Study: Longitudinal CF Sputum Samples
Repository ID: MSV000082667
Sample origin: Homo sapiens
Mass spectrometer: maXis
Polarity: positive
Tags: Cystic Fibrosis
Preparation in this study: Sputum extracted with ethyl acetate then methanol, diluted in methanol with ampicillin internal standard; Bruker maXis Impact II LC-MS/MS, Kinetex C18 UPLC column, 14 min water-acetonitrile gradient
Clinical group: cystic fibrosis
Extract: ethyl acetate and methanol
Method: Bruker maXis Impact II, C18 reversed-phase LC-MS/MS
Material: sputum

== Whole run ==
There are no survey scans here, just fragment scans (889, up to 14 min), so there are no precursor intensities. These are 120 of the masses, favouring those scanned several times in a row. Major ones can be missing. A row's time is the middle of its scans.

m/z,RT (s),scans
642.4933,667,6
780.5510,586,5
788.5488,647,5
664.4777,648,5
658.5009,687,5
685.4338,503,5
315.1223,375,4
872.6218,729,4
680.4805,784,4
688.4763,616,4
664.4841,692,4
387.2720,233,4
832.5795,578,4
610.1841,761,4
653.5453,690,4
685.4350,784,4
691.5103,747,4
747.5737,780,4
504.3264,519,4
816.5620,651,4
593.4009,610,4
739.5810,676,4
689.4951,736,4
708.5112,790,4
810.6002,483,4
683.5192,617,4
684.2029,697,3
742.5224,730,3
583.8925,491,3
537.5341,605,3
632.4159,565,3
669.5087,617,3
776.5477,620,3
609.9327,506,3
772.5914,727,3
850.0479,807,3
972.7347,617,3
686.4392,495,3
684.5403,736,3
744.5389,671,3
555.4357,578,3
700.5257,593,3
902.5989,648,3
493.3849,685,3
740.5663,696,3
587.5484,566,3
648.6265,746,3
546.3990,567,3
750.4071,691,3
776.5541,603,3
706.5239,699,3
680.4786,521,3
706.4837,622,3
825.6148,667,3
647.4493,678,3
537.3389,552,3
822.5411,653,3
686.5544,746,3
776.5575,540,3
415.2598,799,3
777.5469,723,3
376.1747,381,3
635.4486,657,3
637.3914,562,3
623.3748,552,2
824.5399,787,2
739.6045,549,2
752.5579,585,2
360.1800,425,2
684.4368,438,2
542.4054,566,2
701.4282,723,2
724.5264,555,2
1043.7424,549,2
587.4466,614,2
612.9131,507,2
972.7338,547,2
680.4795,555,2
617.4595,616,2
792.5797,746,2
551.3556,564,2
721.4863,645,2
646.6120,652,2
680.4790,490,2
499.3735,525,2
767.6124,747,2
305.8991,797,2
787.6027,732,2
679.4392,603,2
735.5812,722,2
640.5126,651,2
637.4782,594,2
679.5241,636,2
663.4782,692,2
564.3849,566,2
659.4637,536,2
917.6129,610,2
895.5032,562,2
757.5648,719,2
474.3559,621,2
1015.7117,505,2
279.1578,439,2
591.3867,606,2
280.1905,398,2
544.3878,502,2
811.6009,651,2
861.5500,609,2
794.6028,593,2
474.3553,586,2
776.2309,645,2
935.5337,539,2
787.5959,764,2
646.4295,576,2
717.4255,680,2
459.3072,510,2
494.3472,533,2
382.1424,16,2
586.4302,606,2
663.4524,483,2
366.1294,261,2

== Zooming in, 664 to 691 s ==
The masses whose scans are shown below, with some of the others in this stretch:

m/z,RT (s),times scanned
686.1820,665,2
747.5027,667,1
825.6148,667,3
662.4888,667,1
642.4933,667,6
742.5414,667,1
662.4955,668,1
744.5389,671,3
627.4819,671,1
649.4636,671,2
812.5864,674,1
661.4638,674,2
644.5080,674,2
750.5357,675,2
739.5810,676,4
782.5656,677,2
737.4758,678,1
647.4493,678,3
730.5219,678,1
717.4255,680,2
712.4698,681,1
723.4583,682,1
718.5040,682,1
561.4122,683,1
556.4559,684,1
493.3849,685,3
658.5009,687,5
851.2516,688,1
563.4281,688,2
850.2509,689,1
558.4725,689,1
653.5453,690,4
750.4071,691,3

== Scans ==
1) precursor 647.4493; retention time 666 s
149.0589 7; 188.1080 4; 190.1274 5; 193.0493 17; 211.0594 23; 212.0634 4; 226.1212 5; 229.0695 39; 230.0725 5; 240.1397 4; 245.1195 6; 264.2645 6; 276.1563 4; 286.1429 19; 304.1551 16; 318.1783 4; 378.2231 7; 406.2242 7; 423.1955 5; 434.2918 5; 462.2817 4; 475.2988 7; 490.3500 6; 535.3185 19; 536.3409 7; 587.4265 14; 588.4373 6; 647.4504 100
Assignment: Ion C36H64NaO8+, likely [M+Na]+ of C36H64O8; structure open. A better scan would help confirm this.
Peaks: 149.0589 = C9H9O2+; 193.0493 = C10H9O4+; 211.0594 = C10H11O5+; 423.1955 = C20H32NaO8+; 475.2988 = C26H44NaO6+; 535.3185 = C28H48NaO8+; 587.4265 = C34H60NaO6+ loss of C2H4O2; 647.4504 = C36H64NaO8+ precursor

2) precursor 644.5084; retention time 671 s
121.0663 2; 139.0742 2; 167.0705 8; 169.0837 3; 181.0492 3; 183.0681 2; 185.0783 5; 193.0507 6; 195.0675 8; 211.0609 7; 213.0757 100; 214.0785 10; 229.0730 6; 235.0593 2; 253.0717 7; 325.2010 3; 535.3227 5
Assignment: Ion C36H70NO8+, likely [M+NH4]+ of C36H66O8; structure open.
Peaks: 167.0705 = C9H11O3+; 193.0507 = C10H9O4+; 211.0609 = C10H11O5+; 213.0757 = C10H13O5+; 253.0717 = C12H13O6+

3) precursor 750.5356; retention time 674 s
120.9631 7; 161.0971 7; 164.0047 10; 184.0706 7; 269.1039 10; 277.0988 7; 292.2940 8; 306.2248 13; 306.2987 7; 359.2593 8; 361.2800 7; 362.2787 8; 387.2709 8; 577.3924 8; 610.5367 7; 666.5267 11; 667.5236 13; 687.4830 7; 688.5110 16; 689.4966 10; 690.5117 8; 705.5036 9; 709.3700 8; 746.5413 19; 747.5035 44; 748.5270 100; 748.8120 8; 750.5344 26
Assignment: Ion formula probably C43H77NO7P+. A better scan would help confirm this.

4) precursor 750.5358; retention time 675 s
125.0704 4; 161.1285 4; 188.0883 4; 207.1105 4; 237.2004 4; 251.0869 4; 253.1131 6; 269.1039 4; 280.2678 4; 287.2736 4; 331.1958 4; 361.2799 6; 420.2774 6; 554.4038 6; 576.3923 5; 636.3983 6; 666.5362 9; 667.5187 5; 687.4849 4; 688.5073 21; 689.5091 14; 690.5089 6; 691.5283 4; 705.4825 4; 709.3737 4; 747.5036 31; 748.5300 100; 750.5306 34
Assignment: Ion formula probably C43H77NO7P+. A better scan would help confirm this.

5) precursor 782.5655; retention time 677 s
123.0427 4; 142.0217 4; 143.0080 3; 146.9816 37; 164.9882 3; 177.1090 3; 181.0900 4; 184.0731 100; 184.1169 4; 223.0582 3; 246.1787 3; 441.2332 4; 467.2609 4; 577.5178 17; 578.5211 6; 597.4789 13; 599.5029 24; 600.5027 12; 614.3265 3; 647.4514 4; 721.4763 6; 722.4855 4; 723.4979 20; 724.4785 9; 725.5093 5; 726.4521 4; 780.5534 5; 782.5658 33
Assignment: Ion formula probably C42H82NNaO8P+.
Peaks: 146.9816 = C2H5NaO4P+; 723.4979 = C39H73NaO8P+ loss of C3H9N; 725.5093 = C39H75NaO8P+ loss of C3H7N; 782.5658 = C42H82NNaO8P+ precursor

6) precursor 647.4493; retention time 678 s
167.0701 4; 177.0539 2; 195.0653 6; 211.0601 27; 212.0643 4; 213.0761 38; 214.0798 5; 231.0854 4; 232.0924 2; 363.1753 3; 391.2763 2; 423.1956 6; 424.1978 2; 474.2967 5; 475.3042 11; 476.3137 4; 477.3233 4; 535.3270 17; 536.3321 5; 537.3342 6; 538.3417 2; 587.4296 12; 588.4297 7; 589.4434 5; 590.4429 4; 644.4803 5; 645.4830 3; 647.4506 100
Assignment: Ion C36H64NaO8+, likely [M+Na]+ of C36H64O8; structure open.
Peaks: 167.0701 = C9H11O3+; 177.0539 = C10H9O3+; 195.0653 = C10H11O4+; 211.0601 = C10H11O5+; 213.0761 = C10H13O5+; 363.1753 = C18H28NaO6+; 423.1956 = C20H32NaO8+; 475.3042 = C26H44NaO6+; 477.3233 = C28H45O6+; 535.3270 = C28H48NaO8+; 647.4506 = C36H64NaO8+ precursor

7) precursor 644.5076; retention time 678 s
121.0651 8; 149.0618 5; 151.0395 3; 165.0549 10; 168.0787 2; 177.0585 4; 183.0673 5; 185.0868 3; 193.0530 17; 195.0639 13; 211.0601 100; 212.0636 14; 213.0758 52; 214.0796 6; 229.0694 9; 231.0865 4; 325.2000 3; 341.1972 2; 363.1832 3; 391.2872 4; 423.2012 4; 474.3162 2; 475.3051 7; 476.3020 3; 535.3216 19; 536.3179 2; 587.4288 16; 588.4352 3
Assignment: Ion formula probably C36H70NO8+. A better scan would help confirm this.
Peaks: 121.0651 = C8H9O+; 165.0549 = C9H9O3+; 195.0639 = C10H11O4+; 211.0601 = C10H11O5+; 213.0758 = C10H13O5+; 229.0694 = C10H13O6+; 231.0865 = C10H15O6+

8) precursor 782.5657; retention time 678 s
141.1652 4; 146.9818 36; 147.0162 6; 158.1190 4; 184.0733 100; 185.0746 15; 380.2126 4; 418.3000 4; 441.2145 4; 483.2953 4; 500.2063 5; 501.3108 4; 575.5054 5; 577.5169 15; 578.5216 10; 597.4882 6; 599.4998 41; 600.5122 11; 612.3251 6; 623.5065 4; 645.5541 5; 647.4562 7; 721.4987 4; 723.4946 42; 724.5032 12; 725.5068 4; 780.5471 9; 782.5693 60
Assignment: Ion formula C42H82NNaO8P+; adduct and structure open.
Peaks: 146.9818 = C2H5NaO4P+; 575.5054 = C37H67O4+; 645.5541 = C38H78O5P+; 647.4562 = C33H69NaO8P+; 723.4946 = C39H73NaO8P+ loss of C3H9N; 782.5693 = C42H82NNaO8P+ precursor

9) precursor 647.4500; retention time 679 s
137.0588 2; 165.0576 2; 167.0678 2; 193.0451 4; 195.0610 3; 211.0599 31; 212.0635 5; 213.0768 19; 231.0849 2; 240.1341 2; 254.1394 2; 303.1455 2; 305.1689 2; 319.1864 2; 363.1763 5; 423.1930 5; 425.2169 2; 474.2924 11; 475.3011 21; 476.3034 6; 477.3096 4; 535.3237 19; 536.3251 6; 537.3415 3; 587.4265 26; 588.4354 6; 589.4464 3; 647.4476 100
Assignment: Ion formula probably C36H64NaO8+.
Peaks: 137.0588 = C8H9O2+; 167.0678 = C7H12NaO3+; 193.0451 = C8H10NaO4+; 195.0610 = C8H12NaO4+; 211.0599 = C10H11O5+; 213.0768 = C10H13O5+; 303.1455 = C14H23O7+; 305.1689 = C16H26NaO4+; 319.1864 = C17H28NaO4+; 363.1763 = C18H28NaO6+; 475.3011 = C26H44NaO6+; 535.3237 = C28H48NaO8+; 587.4265 = C34H60NaO6+ loss of C2H4O2; 647.4476 = C36H64NaO8+ precursor

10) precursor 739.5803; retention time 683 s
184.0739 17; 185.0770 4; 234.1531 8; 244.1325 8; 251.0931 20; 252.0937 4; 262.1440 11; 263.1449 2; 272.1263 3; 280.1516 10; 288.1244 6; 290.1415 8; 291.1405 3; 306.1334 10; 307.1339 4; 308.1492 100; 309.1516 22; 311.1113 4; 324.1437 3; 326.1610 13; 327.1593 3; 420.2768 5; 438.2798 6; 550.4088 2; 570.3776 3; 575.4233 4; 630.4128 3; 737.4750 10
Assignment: Formula candidates: C42H79N2O8+, score 0.12.

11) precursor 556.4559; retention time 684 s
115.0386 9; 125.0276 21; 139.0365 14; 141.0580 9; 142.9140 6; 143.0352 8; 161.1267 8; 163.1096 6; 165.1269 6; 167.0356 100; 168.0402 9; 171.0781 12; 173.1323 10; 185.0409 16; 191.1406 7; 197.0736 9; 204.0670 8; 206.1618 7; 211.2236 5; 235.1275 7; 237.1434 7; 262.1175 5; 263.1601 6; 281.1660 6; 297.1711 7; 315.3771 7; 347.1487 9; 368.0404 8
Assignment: Ion formula probably C32H62NO6+.

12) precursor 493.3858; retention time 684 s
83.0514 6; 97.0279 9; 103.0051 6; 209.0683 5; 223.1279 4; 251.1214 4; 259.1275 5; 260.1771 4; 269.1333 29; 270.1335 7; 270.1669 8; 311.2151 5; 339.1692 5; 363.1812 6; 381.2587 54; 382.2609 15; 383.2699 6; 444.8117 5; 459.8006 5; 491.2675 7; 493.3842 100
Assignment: Ion formula probably C28H54NaO5+. A better scan would help confirm this.

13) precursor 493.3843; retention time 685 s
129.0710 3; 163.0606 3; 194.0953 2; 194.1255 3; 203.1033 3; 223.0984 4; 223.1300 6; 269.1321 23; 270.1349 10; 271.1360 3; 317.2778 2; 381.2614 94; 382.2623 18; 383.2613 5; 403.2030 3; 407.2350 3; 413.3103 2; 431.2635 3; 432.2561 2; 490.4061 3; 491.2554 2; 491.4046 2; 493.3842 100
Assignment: Ion C28H54NaO5+, likely [M+Na]+ of C28H54O5; structure open.
Peaks: 223.1300 = C11H20NaO3+; 381.2614 = C20H38NaO5+; 493.3842 = C28H54NaO5+ precursor
Chance of each structure for C28H54O5 [M+Na]+: 2-ethylhexyl 6-[6-(2-ethylhexoxy)-6-oxohexoxy]hexanoate, CCCCC(CC)COC(=O)CCCCCOCCCCCC(=O)OCC(CC)CCCC (0.21); CCCCC(CC)COC(=O)CC(OCC(CC)CCCC)C(=O)OCC(CC)CCCC (in silico) (0.03); something else (0.76)

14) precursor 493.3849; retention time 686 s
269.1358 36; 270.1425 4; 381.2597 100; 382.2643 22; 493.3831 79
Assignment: Ion C28H54NaO5+, likely [M+Na]+ of C28H54O5; structure open.
Peaks: 381.2597 = C20H38NaO5+; 493.3831 = C28H54NaO5+ precursor
Chance of each structure for C28H54O5 [M+Na]+: 2-ethylhexyl 6-[6-(2-ethylhexoxy)-6-oxohexoxy]hexanoate, CCCCC(CC)COC(=O)CCCCCOCCCCCC(=O)OCC(CC)CCCC (0.21); CCCCC(CC)COC(=O)CC(OCC(CC)CCCC)C(=O)OCC(CC)CCCC (in silico) (0.03); something else (0.76)

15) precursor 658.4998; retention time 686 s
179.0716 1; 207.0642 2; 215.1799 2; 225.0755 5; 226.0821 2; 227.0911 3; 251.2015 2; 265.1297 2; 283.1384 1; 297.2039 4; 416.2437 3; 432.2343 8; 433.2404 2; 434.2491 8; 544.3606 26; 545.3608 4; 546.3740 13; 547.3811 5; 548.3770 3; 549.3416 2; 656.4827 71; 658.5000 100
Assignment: Formula candidates: C40H68NO6+, score 0.16.

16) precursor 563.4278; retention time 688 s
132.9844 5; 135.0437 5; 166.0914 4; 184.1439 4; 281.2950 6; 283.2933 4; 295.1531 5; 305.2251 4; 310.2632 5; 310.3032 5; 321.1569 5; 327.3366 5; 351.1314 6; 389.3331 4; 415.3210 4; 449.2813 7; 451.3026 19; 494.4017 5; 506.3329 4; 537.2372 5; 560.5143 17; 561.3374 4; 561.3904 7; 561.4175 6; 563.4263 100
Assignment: Ion formula probably C32H60NaO6+. This ion alone may not settle the call.

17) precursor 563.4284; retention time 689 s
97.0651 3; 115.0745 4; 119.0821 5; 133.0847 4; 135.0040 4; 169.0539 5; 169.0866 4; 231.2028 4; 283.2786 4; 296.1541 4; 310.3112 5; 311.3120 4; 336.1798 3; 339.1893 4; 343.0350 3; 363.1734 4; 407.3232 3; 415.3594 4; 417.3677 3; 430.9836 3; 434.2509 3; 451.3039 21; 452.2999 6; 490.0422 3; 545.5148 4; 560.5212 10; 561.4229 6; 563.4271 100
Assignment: Ion formula probably C32H60NaO6+. This ion alone may not settle the call.

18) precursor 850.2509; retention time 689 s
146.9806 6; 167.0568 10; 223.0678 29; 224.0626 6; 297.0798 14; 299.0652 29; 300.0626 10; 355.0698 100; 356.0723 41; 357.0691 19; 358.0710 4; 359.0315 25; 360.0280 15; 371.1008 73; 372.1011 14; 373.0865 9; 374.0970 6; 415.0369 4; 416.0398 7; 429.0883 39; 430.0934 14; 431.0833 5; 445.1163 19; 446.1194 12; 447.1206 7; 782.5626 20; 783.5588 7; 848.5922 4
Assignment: Reads as siloxane background ion.

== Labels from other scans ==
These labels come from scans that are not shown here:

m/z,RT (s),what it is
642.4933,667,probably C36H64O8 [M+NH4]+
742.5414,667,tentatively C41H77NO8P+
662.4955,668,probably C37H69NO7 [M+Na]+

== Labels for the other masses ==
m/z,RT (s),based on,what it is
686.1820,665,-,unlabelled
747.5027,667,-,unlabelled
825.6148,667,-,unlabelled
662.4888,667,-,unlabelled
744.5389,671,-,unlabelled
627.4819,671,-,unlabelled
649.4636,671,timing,probably [M+Na]+ of the molecule that gives 644.5080 (C36H66O8)
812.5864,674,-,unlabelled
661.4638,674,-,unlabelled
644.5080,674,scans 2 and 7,probably C36H66O8 [M+NH4]+
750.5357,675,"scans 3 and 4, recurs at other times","tentatively C43H77NO7P+ (perhaps background, or a peak's tail)"
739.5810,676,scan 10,unlabelled
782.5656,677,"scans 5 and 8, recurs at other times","tentatively C42H82NNaO8P+ (perhaps background, or a peak's tail)"
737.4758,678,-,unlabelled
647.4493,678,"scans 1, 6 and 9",probably C36H64O8 [M+Na]+
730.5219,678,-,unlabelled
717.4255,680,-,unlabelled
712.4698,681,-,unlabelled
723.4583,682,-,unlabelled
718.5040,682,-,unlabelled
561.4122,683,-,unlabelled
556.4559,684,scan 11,tentatively C32H62NO6+
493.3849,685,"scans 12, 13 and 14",probably C28H54O5 [M+Na]+
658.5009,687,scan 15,unlabelled
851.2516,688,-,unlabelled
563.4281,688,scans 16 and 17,tentatively C32H60NaO6+
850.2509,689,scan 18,probably a siloxane background ion
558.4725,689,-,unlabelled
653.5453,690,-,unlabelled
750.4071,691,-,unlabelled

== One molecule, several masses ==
- At 674 s, 2 masses probably come from one molecule, C36H66O8: 644.5080 [M+NH4]+ and 649.4636 [M+Na]+.